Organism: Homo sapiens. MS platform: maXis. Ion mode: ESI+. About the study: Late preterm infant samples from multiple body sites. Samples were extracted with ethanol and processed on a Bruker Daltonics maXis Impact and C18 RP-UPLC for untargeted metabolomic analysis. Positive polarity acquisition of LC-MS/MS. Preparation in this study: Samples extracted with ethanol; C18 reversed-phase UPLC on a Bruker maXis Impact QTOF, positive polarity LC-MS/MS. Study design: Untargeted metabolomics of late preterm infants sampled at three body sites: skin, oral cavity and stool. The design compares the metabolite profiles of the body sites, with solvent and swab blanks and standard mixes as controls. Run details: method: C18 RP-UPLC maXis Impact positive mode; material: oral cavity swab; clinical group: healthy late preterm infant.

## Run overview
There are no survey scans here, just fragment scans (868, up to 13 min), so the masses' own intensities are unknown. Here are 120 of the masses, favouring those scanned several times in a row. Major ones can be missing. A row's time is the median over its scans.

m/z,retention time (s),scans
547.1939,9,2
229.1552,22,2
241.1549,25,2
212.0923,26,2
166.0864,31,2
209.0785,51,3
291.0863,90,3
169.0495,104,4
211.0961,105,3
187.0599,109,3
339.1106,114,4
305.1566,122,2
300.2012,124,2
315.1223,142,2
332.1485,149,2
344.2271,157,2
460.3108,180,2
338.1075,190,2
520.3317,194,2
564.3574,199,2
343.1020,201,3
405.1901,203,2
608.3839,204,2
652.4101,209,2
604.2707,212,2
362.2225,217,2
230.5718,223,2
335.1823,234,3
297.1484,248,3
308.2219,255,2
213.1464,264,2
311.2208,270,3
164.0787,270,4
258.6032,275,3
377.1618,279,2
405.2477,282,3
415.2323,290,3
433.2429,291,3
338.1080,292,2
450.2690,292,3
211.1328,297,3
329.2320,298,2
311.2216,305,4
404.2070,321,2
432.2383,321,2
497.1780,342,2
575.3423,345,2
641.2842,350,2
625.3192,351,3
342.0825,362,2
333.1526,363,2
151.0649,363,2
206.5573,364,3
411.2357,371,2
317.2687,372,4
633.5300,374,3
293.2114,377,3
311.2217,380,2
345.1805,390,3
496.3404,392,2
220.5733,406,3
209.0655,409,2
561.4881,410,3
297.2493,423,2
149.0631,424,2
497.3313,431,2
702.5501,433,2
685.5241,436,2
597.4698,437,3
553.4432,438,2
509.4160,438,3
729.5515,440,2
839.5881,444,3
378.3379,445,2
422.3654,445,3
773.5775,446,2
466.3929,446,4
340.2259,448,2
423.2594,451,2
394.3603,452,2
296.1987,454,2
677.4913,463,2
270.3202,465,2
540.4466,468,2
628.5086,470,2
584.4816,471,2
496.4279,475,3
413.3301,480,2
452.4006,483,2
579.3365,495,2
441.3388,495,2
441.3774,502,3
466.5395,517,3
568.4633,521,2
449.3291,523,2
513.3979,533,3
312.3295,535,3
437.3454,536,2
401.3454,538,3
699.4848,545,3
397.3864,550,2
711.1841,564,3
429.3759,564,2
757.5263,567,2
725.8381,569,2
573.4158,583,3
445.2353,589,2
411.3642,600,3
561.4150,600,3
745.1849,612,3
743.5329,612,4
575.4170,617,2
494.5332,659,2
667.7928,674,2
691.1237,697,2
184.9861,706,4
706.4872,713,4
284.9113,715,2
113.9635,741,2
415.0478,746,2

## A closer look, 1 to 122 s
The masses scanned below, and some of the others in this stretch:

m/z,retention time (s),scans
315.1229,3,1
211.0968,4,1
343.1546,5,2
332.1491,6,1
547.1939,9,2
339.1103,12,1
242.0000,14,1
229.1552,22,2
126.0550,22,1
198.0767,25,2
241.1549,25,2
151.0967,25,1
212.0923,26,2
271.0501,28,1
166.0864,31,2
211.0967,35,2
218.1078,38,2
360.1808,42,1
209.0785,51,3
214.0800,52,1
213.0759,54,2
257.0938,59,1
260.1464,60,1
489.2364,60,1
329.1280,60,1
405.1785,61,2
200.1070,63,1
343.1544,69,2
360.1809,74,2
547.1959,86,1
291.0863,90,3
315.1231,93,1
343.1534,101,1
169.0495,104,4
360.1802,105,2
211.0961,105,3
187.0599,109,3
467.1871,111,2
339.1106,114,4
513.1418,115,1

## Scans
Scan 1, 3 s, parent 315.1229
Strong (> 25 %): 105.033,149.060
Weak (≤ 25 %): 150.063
[M+H]+ of C18H18O5; best candidate, uncertain: Diethylene glycol dibenzoate, O=C(OCCOCCOC(=O)c1ccccc1)c1ccccc1. (p = 0.56).
Structure candidates for C18H18O5 [M+H]+, most likely first:
Diethylene glycol dibenzoate, O=C(OCCOCCOC(=O)c1ccccc1)c1ccccc1: 56%
none of these: 44%
Peak assignments:
105.033 C7H5O+
149.060 C9H9O2+

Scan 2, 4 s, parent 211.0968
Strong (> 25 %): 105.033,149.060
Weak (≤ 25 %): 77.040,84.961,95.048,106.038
Likely 2-(2-Hydroxyethoxy)ethyl benzoate, O=C(OCCOCCO)c1ccccc1 (C11H14O4, [M+H]+). (p = 0.75). Class: Benzene and substituted derivatives.
Structure candidates for C11H14O4 [M+H]+, most likely first:
2-(2-Hydroxyethoxy)ethyl benzoate, O=C(OCCOCCO)c1ccccc1: 75%
none of these: 25%
Peak assignments:
77.040 C6H5+ phenyl
95.048 C6H7O+
105.033 C7H5O+ benzoyl
149.060 C9H9O2+ (*CCOC(=O)c1ccccc1)

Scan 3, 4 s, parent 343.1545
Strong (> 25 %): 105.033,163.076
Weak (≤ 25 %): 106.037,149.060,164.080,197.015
[M+H]+ of C20H22O5; best candidate, uncertain: Di(propylene glycol) dibenzoate, CC(COCC(C)OC(=O)c1ccccc1)OC(=O)c1ccccc1. (p = 0.61). Class: Benzene and substituted derivatives.
Structure candidates for C20H22O5 [M+H]+, most likely first:
Di(propylene glycol) dibenzoate, CC(COCC(C)OC(=O)c1ccccc1)OC(=O)c1ccccc1: 61%
2-(2-benzoyloxypropoxy)propyl benzoate, CC(COC(=O)c1ccccc1)OCC(C)OC(=O)c1ccccc1: 11%
3-(3-benzoyloxypropoxy)propyl benzoate, O=C(OCCCOCCCOC(=O)c1ccccc1)c1ccccc1: 10%
2-(1-benzoyloxypropan-2-yloxy)propyl benzoate, CC(COC(=O)c1ccccc1)OC(C)COC(=O)c1ccccc1: 9%
none of these: 9%
Peak assignments:
105.033 C7H5O+
149.060 C9H9O2+
163.076 C10H11O2+

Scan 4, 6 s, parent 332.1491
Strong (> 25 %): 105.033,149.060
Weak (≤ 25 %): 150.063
Appears at about the same time as scan 1, and together they fit one molecule, C18H18O5, as [M+H]+ there and [M+NH4]+ here. Diethylene glycol dibenzoate, O=C(OCCOCCOC(=O)c1ccccc1)c1ccccc1; C18H18O5, [M+NH4]+. No standard was run. (p = 0.97). Class: Benzene and substituted derivatives.
Structure candidates for C18H18O5 [M+NH4]+, most likely first:
Diethylene glycol dibenzoate, O=C(OCCOCCOC(=O)c1ccccc1)c1ccccc1: 97%
none of these: 3%
Peak assignments:
105.033 C7H5O+ benzoyl
149.060 C9H9O2+ (*CCOC(=O)c1ccccc1)

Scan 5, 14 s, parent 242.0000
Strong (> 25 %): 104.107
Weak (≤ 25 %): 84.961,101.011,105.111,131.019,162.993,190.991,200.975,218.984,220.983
Reads as inorganic or metal-containing ion. A better scan would help confirm this. (p = 0.78)

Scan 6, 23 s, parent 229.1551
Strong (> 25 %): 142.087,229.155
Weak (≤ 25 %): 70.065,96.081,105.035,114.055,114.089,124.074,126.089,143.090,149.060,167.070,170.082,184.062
The ion is C11H21N2O3+. A better scan would help confirm this. (p = 0.97).
Peak assignments:
70.065 C4H8N+
96.081 C6H10N+
114.055 C5H8NO2+
124.074 C7H10NO+
142.087 C7H12NO2+ loss of C4H9NO
229.155 C11H21N2O3+ (precursor)

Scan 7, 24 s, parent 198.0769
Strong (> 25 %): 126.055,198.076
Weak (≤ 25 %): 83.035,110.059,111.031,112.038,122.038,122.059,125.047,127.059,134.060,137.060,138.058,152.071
Ion formula probably C9H12NO4+. (p = 0.62).
Peak assignments:
111.031 C5H5NO2+•
122.059 C7H8NO+ loss of C2H4O3
125.047 C6H7NO2+•
126.055 C6H8NO2+ loss of C3H4O2
134.060 C8H8NO+ loss of CH2O2 + H2O
137.060 C8H9O2+ loss of CH3NO2
152.071 C8H10NO2+ loss of CH2O2
198.076 C9H12NO4+ (precursor)

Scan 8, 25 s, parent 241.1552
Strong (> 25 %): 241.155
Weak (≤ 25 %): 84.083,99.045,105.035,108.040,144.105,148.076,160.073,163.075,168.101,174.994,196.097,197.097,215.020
Ion formula probably C12H21N2O3+. (p = 0.55).
Peak assignments:
99.045 C5H7O2+
105.035 C7H5O+
148.076 C9H10NO+
163.075 C10H11O2+
168.101 C9H14NO2+ loss of C3H7NO
196.097 C10H14NO3+ loss of C2H7N
241.155 C12H21N2O3+ (precursor)

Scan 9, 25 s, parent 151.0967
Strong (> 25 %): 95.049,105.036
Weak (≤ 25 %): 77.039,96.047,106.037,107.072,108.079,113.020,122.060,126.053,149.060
The ion is C6H15O4+. Some main peaks are unassigned, so the spectrum may be mixed.

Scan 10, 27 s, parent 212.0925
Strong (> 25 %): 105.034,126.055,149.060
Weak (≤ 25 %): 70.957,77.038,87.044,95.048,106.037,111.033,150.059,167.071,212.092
The ion is C10H14NO4+. A better scan would help confirm this. (p = 0.92).
Peak assignments:
77.038 C6H5+
95.048 C6H7O+
105.034 C7H5O+
126.055 C6H8NO2+ loss of C4H6O2
149.060 C9H9O2+ loss of CH5NO2
212.092 C10H14NO4+ (precursor)

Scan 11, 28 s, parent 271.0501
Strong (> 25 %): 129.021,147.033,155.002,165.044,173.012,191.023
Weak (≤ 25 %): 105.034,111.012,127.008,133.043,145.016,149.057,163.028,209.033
Reads as metal adduct ion. (p = 0.62)

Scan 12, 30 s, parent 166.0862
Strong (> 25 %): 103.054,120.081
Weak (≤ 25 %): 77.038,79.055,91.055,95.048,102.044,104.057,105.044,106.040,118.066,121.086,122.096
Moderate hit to Phenylalanine, NC(Cc1ccccc1)C(=O)O; C9H11NO2 as [M+H]+. The formula is firmer than the structure.
Peak assignments:
79.055 C6H7+ loss of C3H5NO2
91.055 C7H7+ loss of C2H5NO2
95.048 C6H7O+ loss of C3H5NO
103.054 C8H7+ loss of CH5NO2
120.081 C8H10N+ loss of CH2O2

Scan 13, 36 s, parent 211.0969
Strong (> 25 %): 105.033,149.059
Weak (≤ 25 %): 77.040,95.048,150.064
Likely 2-(2-Hydroxyethoxy)ethyl benzoate, O=C(OCCOCCO)c1ccccc1 (C11H14O4, [M+H]+). (p = 0.75). Class: Benzene and substituted derivatives.
Structure candidates for C11H14O4 [M+H]+, most likely first:
2-(2-Hydroxyethoxy)ethyl benzoate, O=C(OCCOCCO)c1ccccc1: 75%
none of these: 25%
Peak assignments:
77.040 C6H5+ phenyl
95.048 C6H7O+
105.033 C7H5O+ benzoyl
149.059 C9H9O2+ (*CCOC(=O)c1ccccc1)

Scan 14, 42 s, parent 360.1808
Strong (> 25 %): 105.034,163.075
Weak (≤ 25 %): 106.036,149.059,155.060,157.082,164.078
[M+NH4]+ of C20H22O5; best candidate, uncertain: Di(propylene glycol) dibenzoate, CC(COCC(C)OC(=O)c1ccccc1)OC(=O)c1ccccc1. (p = 0.63). Class: Benzene and substituted derivatives.
Structure candidates for C20H22O5 [M+NH4]+, most likely first:
Di(propylene glycol) dibenzoate, CC(COCC(C)OC(=O)c1ccccc1)OC(=O)c1ccccc1: 63%
2-(2-benzoyloxypropoxy)propyl benzoate, CC(COC(=O)c1ccccc1)OCC(C)OC(=O)c1ccccc1: 14%
2-(1-benzoyloxypropan-2-yloxy)propyl benzoate, CC(COC(=O)c1ccccc1)OC(C)COC(=O)c1ccccc1: 6%
3-(3-benzoyloxypropoxy)propyl benzoate, O=C(OCCCOCCCOC(=O)c1ccccc1)c1ccccc1: 4%
none of these: 13%
Peak assignments:
105.034 C7H5O+
149.059 C9H9O2+
163.075 C10H11O2+

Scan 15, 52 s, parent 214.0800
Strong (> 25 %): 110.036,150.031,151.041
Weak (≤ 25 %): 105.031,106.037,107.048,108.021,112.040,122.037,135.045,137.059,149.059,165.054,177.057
No confident formula. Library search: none.

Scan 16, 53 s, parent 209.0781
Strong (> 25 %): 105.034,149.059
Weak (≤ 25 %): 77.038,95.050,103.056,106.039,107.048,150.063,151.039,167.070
Ion formula probably C9H14NaO4+. A better scan would help confirm this. (p = 0.69).
Peak assignments:
77.038 C6H5+
95.050 C6H7O+
105.034 C7H5O+
149.059 C9H9O2+
167.070 C9H11O3+

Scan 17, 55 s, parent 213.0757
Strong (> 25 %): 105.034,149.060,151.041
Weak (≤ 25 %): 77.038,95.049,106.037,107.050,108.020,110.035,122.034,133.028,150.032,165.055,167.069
C10H13O5+; most likely C10H12O5 as [M+H]+. No structure assigned. (p = 0.92).
Peak assignments:
77.038 C6H5+
95.049 C6H7O+
105.034 C7H5O+
107.050 C7H7O+
133.028 C8H5O2+
149.060 C9H9O2+ loss of CH2O2 + H2O
165.055 C9H9O3+ loss of CH4O2

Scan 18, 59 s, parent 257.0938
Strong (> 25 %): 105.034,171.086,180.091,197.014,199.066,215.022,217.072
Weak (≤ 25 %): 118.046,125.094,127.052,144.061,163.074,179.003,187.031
Reads as metal adduct ion. (p = 0.50)

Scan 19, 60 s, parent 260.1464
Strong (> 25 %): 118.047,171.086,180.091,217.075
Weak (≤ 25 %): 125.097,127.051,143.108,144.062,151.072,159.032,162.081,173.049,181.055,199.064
Small ions: 171.086 C6H11N4O2+. No confident formula. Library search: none.

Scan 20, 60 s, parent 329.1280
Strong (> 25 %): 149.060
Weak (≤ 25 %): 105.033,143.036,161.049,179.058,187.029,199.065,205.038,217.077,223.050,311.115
Tentative formulas, best first: C13H21N4O4S+, score 0.10. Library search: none.

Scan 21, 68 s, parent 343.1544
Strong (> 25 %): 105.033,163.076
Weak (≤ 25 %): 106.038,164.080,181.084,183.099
[M+H]+ of C20H22O5; best candidate, uncertain: Di(propylene glycol) dibenzoate, CC(COCC(C)OC(=O)c1ccccc1)OC(=O)c1ccccc1. (p = 0.60).
Structure candidates for C20H22O5 [M+H]+, most likely first:
Di(propylene glycol) dibenzoate, CC(COCC(C)OC(=O)c1ccccc1)OC(=O)c1ccccc1: 60%
2-(2-benzoyloxypropoxy)propyl benzoate, CC(COC(=O)c1ccccc1)OCC(C)OC(=O)c1ccccc1: 11%
3-(3-benzoyloxypropoxy)propyl benzoate, O=C(OCCCOCCCOC(=O)c1ccccc1)c1ccccc1: 10%
2-(1-benzoyloxypropan-2-yloxy)propyl benzoate, CC(COC(=O)c1ccccc1)OC(C)COC(=O)c1ccccc1: 9%
none of these: 10%
Peak assignments:
105.033 C7H5O+
163.076 C10H11O2+

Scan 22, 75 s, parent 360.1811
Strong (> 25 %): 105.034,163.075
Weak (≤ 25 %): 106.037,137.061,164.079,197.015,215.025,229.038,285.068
[M+NH4]+ of C20H22O5; best candidate, uncertain: Di(propylene glycol) dibenzoate, CC(COCC(C)OC(=O)c1ccccc1)OC(=O)c1ccccc1. (p = 0.62).
Structure candidates for C20H22O5 [M+NH4]+, most likely first:
Di(propylene glycol) dibenzoate, CC(COCC(C)OC(=O)c1ccccc1)OC(=O)c1ccccc1: 62%
2-(2-benzoyloxypropoxy)propyl benzoate, CC(COC(=O)c1ccccc1)OCC(C)OC(=O)c1ccccc1: 14%
2-(1-benzoyloxypropan-2-yloxy)propyl benzoate, CC(COC(=O)c1ccccc1)OC(C)COC(=O)c1ccccc1: 6%
3-(3-benzoyloxypropoxy)propyl benzoate, O=C(OCCCOCCCOC(=O)c1ccccc1)c1ccccc1: 4%
none of these: 14%
Peak assignments:
105.034 C7H5O+
163.075 C10H11O2+

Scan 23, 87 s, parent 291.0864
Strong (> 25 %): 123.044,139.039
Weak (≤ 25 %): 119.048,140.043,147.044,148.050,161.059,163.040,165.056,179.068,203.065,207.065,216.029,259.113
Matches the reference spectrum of epicatechin. Formula C15H14O6, ion [M+H]+, structure Oc1cc(O)c2c(c1)OC(c1ccc(O)c(O)c1)C(O)C2. The spectrum does not separate it from 3`,4,4`,5,7-Pentahydroxyflavan (Oc1cc(O)c2c(c1)OC(c1ccc(O)c(O)c1)CC2O). Class: Phenylpropanoids and polyketides > Flavonoids.
Peak assignments:
123.044 C7H7O2+
139.039 C7H7O3+
147.044 C9H7O2+
161.059 C10H9O2+
163.040 C9H7O3+
207.065 C11H11O4+ loss of C4H4O2

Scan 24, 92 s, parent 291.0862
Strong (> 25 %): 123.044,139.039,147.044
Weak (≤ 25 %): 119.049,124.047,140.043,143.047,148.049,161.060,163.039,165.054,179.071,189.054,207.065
Putatively epicatechin (C15H14O6, [M+H]+): Oc1cc(O)c2c(c1)OC(c1ccc(O)c(O)c1)C(O)C2 The isomer 3`,4,4`,5,7-Pentahydroxyflavan (Oc1cc(O)c2c(c1)OC(c1ccc(O)c(O)c1)CC2O) fits about as well.
Peak assignments:
119.049 C8H7O+
123.044 C7H7O2+
139.039 C7H7O3+
147.044 C9H7O2+
161.060 C10H9O2+
163.039 C9H7O3+
165.054 C9H9O3+
179.071 C10H11O3+
189.054 C11H9O3+
207.065 C11H11O4+ loss of C4H4O2

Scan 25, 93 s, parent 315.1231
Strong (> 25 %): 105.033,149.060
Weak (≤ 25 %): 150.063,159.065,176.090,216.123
[M+H]+ of C18H18O5; best candidate, uncertain: Diethylene glycol dibenzoate, O=C(OCCOCCOC(=O)c1ccccc1)c1ccccc1. (p = 0.56).
Structure candidates for C18H18O5 [M+H]+, most likely first:
Diethylene glycol dibenzoate, O=C(OCCOCCOC(=O)c1ccccc1)c1ccccc1: 56%
none of these: 44%
Peak assignments:
105.033 C7H5O+
149.060 C9H9O2+

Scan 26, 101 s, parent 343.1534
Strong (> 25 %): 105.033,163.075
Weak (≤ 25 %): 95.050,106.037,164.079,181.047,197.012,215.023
[M+H]+ of C20H22O5; best candidate, uncertain: Di(propylene glycol) dibenzoate, CC(COCC(C)OC(=O)c1ccccc1)OC(=O)c1ccccc1. (p = 0.60). Class: Benzene and substituted derivatives.
Structure candidates for C20H22O5 [M+H]+, most likely first:
Di(propylene glycol) dibenzoate, CC(COCC(C)OC(=O)c1ccccc1)OC(=O)c1ccccc1: 60%
2-(2-benzoyloxypropoxy)propyl benzoate, CC(COC(=O)c1ccccc1)OCC(C)OC(=O)c1ccccc1: 11%
3-(3-benzoyloxypropoxy)propyl benzoate, O=C(OCCCOCCCOC(=O)c1ccccc1)c1ccccc1: 10%
2-(1-benzoyloxypropan-2-yloxy)propyl benzoate, CC(COC(=O)c1ccccc1)OC(C)COC(=O)c1ccccc1: 9%
none of these: 10%
Peak assignments:
95.050 C6H7O+
105.033 C7H5O+
163.075 C10H11O2+

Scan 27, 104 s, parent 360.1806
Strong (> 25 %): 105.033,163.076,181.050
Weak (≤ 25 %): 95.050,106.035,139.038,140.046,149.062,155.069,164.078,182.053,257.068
[M+NH4]+ of C20H22O5; best candidate, uncertain: Di(propylene glycol) dibenzoate, CC(COCC(C)OC(=O)c1ccccc1)OC(=O)c1ccccc1. (p = 0.60). Class: Benzene and substituted derivatives.
Structure candidates for C20H22O5 [M+NH4]+, most likely first:
Di(propylene glycol) dibenzoate, CC(COCC(C)OC(=O)c1ccccc1)OC(=O)c1ccccc1: 60%
2-(2-benzoyloxypropoxy)propyl benzoate, CC(COC(=O)c1ccccc1)OCC(C)OC(=O)c1ccccc1: 14%
2-(1-benzoyloxypropan-2-yloxy)propyl benzoate, CC(COC(=O)c1ccccc1)OC(C)COC(=O)c1ccccc1: 6%
3-(3-benzoyloxypropoxy)propyl benzoate, O=C(OCCCOCCCOC(=O)c1ccccc1)c1ccccc1: 4%
none of these: 16%
Peak assignments:
105.033 C7H5O+
139.038 C7H7O3+
163.076 C10H11O2+
181.050 C9H9O4+

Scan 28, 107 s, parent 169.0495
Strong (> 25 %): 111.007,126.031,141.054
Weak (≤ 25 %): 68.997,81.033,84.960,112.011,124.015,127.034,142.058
The ion is C8H9O4+. (p = 1.00).
Peak assignments:
68.997 C3HO2+
111.007 C5H3O3+ loss of C3H6O
126.031 C6H6O3+•
141.054 C7H9O3+ loss of CO

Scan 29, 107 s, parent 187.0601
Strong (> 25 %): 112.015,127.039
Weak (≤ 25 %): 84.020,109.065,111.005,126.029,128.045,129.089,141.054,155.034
C8H11O5+; most likely C8H10O5 as [M+H]+. No structure assigned. (p = 0.95).
Structure candidates for C8H10O5 [M+H]+, most likely first:
COC1=CC(=O)C(OC)(OC)C1=O (in silico): 9%
COC1=CC(=O)C(O)C(OC)C1=O (in silico): 3%
none of these: 88%
Peak assignments:
109.065 C7H9O+ loss of CH2O4
112.015 C5H4O3+•
127.039 C6H7O3+ loss of C2H4O2
141.054 C7H9O3+ loss of CH2O2
155.034 C7H7O4+ loss of CH4O

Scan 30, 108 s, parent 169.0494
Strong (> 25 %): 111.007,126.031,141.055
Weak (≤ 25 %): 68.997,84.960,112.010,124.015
Comes out with scan 29, and together they fit one molecule, C8H10O5, as [M+H]+ there and [M+H-H2O]+ here. So this ion is probably C8H9O4+.
Peak assignments:
68.997 C3HO2+
111.007 C5H3O3+ loss of C3H6O
126.031 C6H6O3+•
141.055 C7H9O3+ loss of CO

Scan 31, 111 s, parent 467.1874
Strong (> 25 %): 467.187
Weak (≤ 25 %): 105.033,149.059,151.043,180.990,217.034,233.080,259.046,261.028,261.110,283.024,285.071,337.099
Ion formula probably C21H32NaO10+. A better scan would help confirm this. (p = 0.73).
Peak assignments:
105.033 C7H5O+
149.059 C9H9O2+
217.034 C8H9O7+
259.046 C10H11O8+
467.187 C21H32NaO10+ (precursor)

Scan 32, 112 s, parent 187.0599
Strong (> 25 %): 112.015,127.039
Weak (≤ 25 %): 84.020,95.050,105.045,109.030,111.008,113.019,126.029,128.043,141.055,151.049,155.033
C8H11O5+; most likely C8H10O5 as [M+H]+. No structure assigned. (p = 0.94).
Structure candidates for C8H10O5 [M+H]+, most likely first:
COC1=CC(=O)C(OC)(OC)C1=O (in silico): 9%
COC1=CC(=O)C(O)C(OC)C1=O (in silico): 3%
none of these: 88%
Peak assignments:
95.050 C6H7O+ loss of C2H4O4
111.008 C5H3O3+ loss of C3H8O2
112.015 C5H4O3+•
127.039 C6H7O3+ loss of C2H4O2
141.055 C7H9O3+ loss of CH2O2
155.033 C7H7O4+ loss of CH4O

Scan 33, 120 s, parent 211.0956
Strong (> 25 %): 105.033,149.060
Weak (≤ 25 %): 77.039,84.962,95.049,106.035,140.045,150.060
Likely 2-(2-Hydroxyethoxy)ethyl benzoate, O=C(OCCOCCO)c1ccccc1 (C11H14O4, [M+H]+). (p = 0.74). Class: Benzene and substituted derivatives.
Structure candidates for C11H14O4 [M+H]+, most likely first:
2-(2-Hydroxyethoxy)ethyl benzoate, O=C(OCCOCCO)c1ccccc1: 74%
none of these: 26%
Peak assignments:
77.039 C6H5+ phenyl
95.049 C6H7O+
105.033 C7H5O+ benzoyl
149.060 C9H9O2+ (*CCOC(=O)c1ccccc1)

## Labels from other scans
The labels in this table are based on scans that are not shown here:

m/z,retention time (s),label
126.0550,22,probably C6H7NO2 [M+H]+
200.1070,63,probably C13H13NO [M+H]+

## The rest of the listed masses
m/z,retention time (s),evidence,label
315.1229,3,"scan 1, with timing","probably [M+H]+ of the molecule that gives 332.1491 (Diethylene glycol dibenzoate), usually a lab contaminant"
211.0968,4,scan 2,"likely 2-(2-Hydroxyethoxy)ethyl benzoate, C11H14O4 [M+H]+, usually a lab contaminant"
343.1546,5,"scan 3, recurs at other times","tentatively Di(propylene glycol) dibenzoate, C20H22O5 [M+H]+, usually a lab contaminant (perhaps background, or a peak's tail)"
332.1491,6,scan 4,"Diethylene glycol dibenzoate, C18H18O5 [M+NH4]+, usually a lab contaminant"
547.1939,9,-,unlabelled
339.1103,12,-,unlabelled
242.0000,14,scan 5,probably an inorganic or metal-containing ion
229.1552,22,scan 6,probably C11H21N2O3+
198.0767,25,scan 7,tentatively C9H12NO4+
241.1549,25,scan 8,tentatively C12H21N2O3+
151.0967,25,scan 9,probably C6H15O4+ (the spectrum may be mixed)
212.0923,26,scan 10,probably C10H14NO4+
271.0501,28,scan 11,probably a metal adduct ion
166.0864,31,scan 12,"tentatively Phenylalanine or an isomer, C9H11NO2 [M+H]+"
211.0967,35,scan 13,"likely 2-(2-Hydroxyethoxy)ethyl benzoate, C11H14O4 [M+H]+, usually a lab contaminant"
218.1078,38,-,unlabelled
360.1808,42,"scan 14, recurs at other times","tentatively Di(propylene glycol) dibenzoate, C20H22O5 [M+NH4]+, usually a lab contaminant (perhaps background, or a peak's tail)"
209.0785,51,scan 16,tentatively C9H14NaO4+
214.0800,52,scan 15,unlabelled
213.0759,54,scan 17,probably C10H12O5 [M+H]+
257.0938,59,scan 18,probably a metal adduct ion
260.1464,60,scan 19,unlabelled
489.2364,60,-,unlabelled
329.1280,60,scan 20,unlabelled
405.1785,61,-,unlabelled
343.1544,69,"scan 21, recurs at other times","tentatively Di(propylene glycol) dibenzoate, C20H22O5 [M+H]+, usually a lab contaminant (perhaps background, or a peak's tail)"
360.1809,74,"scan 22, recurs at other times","tentatively Di(propylene glycol) dibenzoate, C20H22O5 [M+NH4]+, usually a lab contaminant (perhaps background, or a peak's tail)"
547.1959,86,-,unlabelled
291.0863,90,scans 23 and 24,"putatively epicatechin or an isomer, C15H14O6 [M+H]+"
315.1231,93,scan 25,"tentatively Diethylene glycol dibenzoate, C18H18O5 [M+H]+, usually a lab contaminant"
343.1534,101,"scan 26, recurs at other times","tentatively Di(propylene glycol) dibenzoate, C20H22O5 [M+H]+, usually a lab contaminant (perhaps background, or a peak's tail)"
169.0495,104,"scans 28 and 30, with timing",probably [M+H-H2O]+ of the molecule that gives 187.0599 (C8H10O5)
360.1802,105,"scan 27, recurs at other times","tentatively Di(propylene glycol) dibenzoate, C20H22O5 [M+NH4]+, usually a lab contaminant (perhaps background, or a peak's tail)"
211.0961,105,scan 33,"likely 2-(2-Hydroxyethoxy)ethyl benzoate, C11H14O4 [M+H]+, usually a lab contaminant"
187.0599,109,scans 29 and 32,probably C8H10O5 [M+H]+
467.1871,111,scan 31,tentatively C21H32NaO10+
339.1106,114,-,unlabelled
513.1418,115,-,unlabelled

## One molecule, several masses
- At 6 s, 2 masses probably come from one molecule, Diethylene glycol dibenzoate (C18H18O5), usually a lab contaminant: 332.1491 [M+NH4]+ and 315.1229 [M+H]+.
- At 109 s, 2 masses probably come from one molecule, C8H10O5: 187.0599 [M+H]+ and 169.0495 [M+H-H2O]+.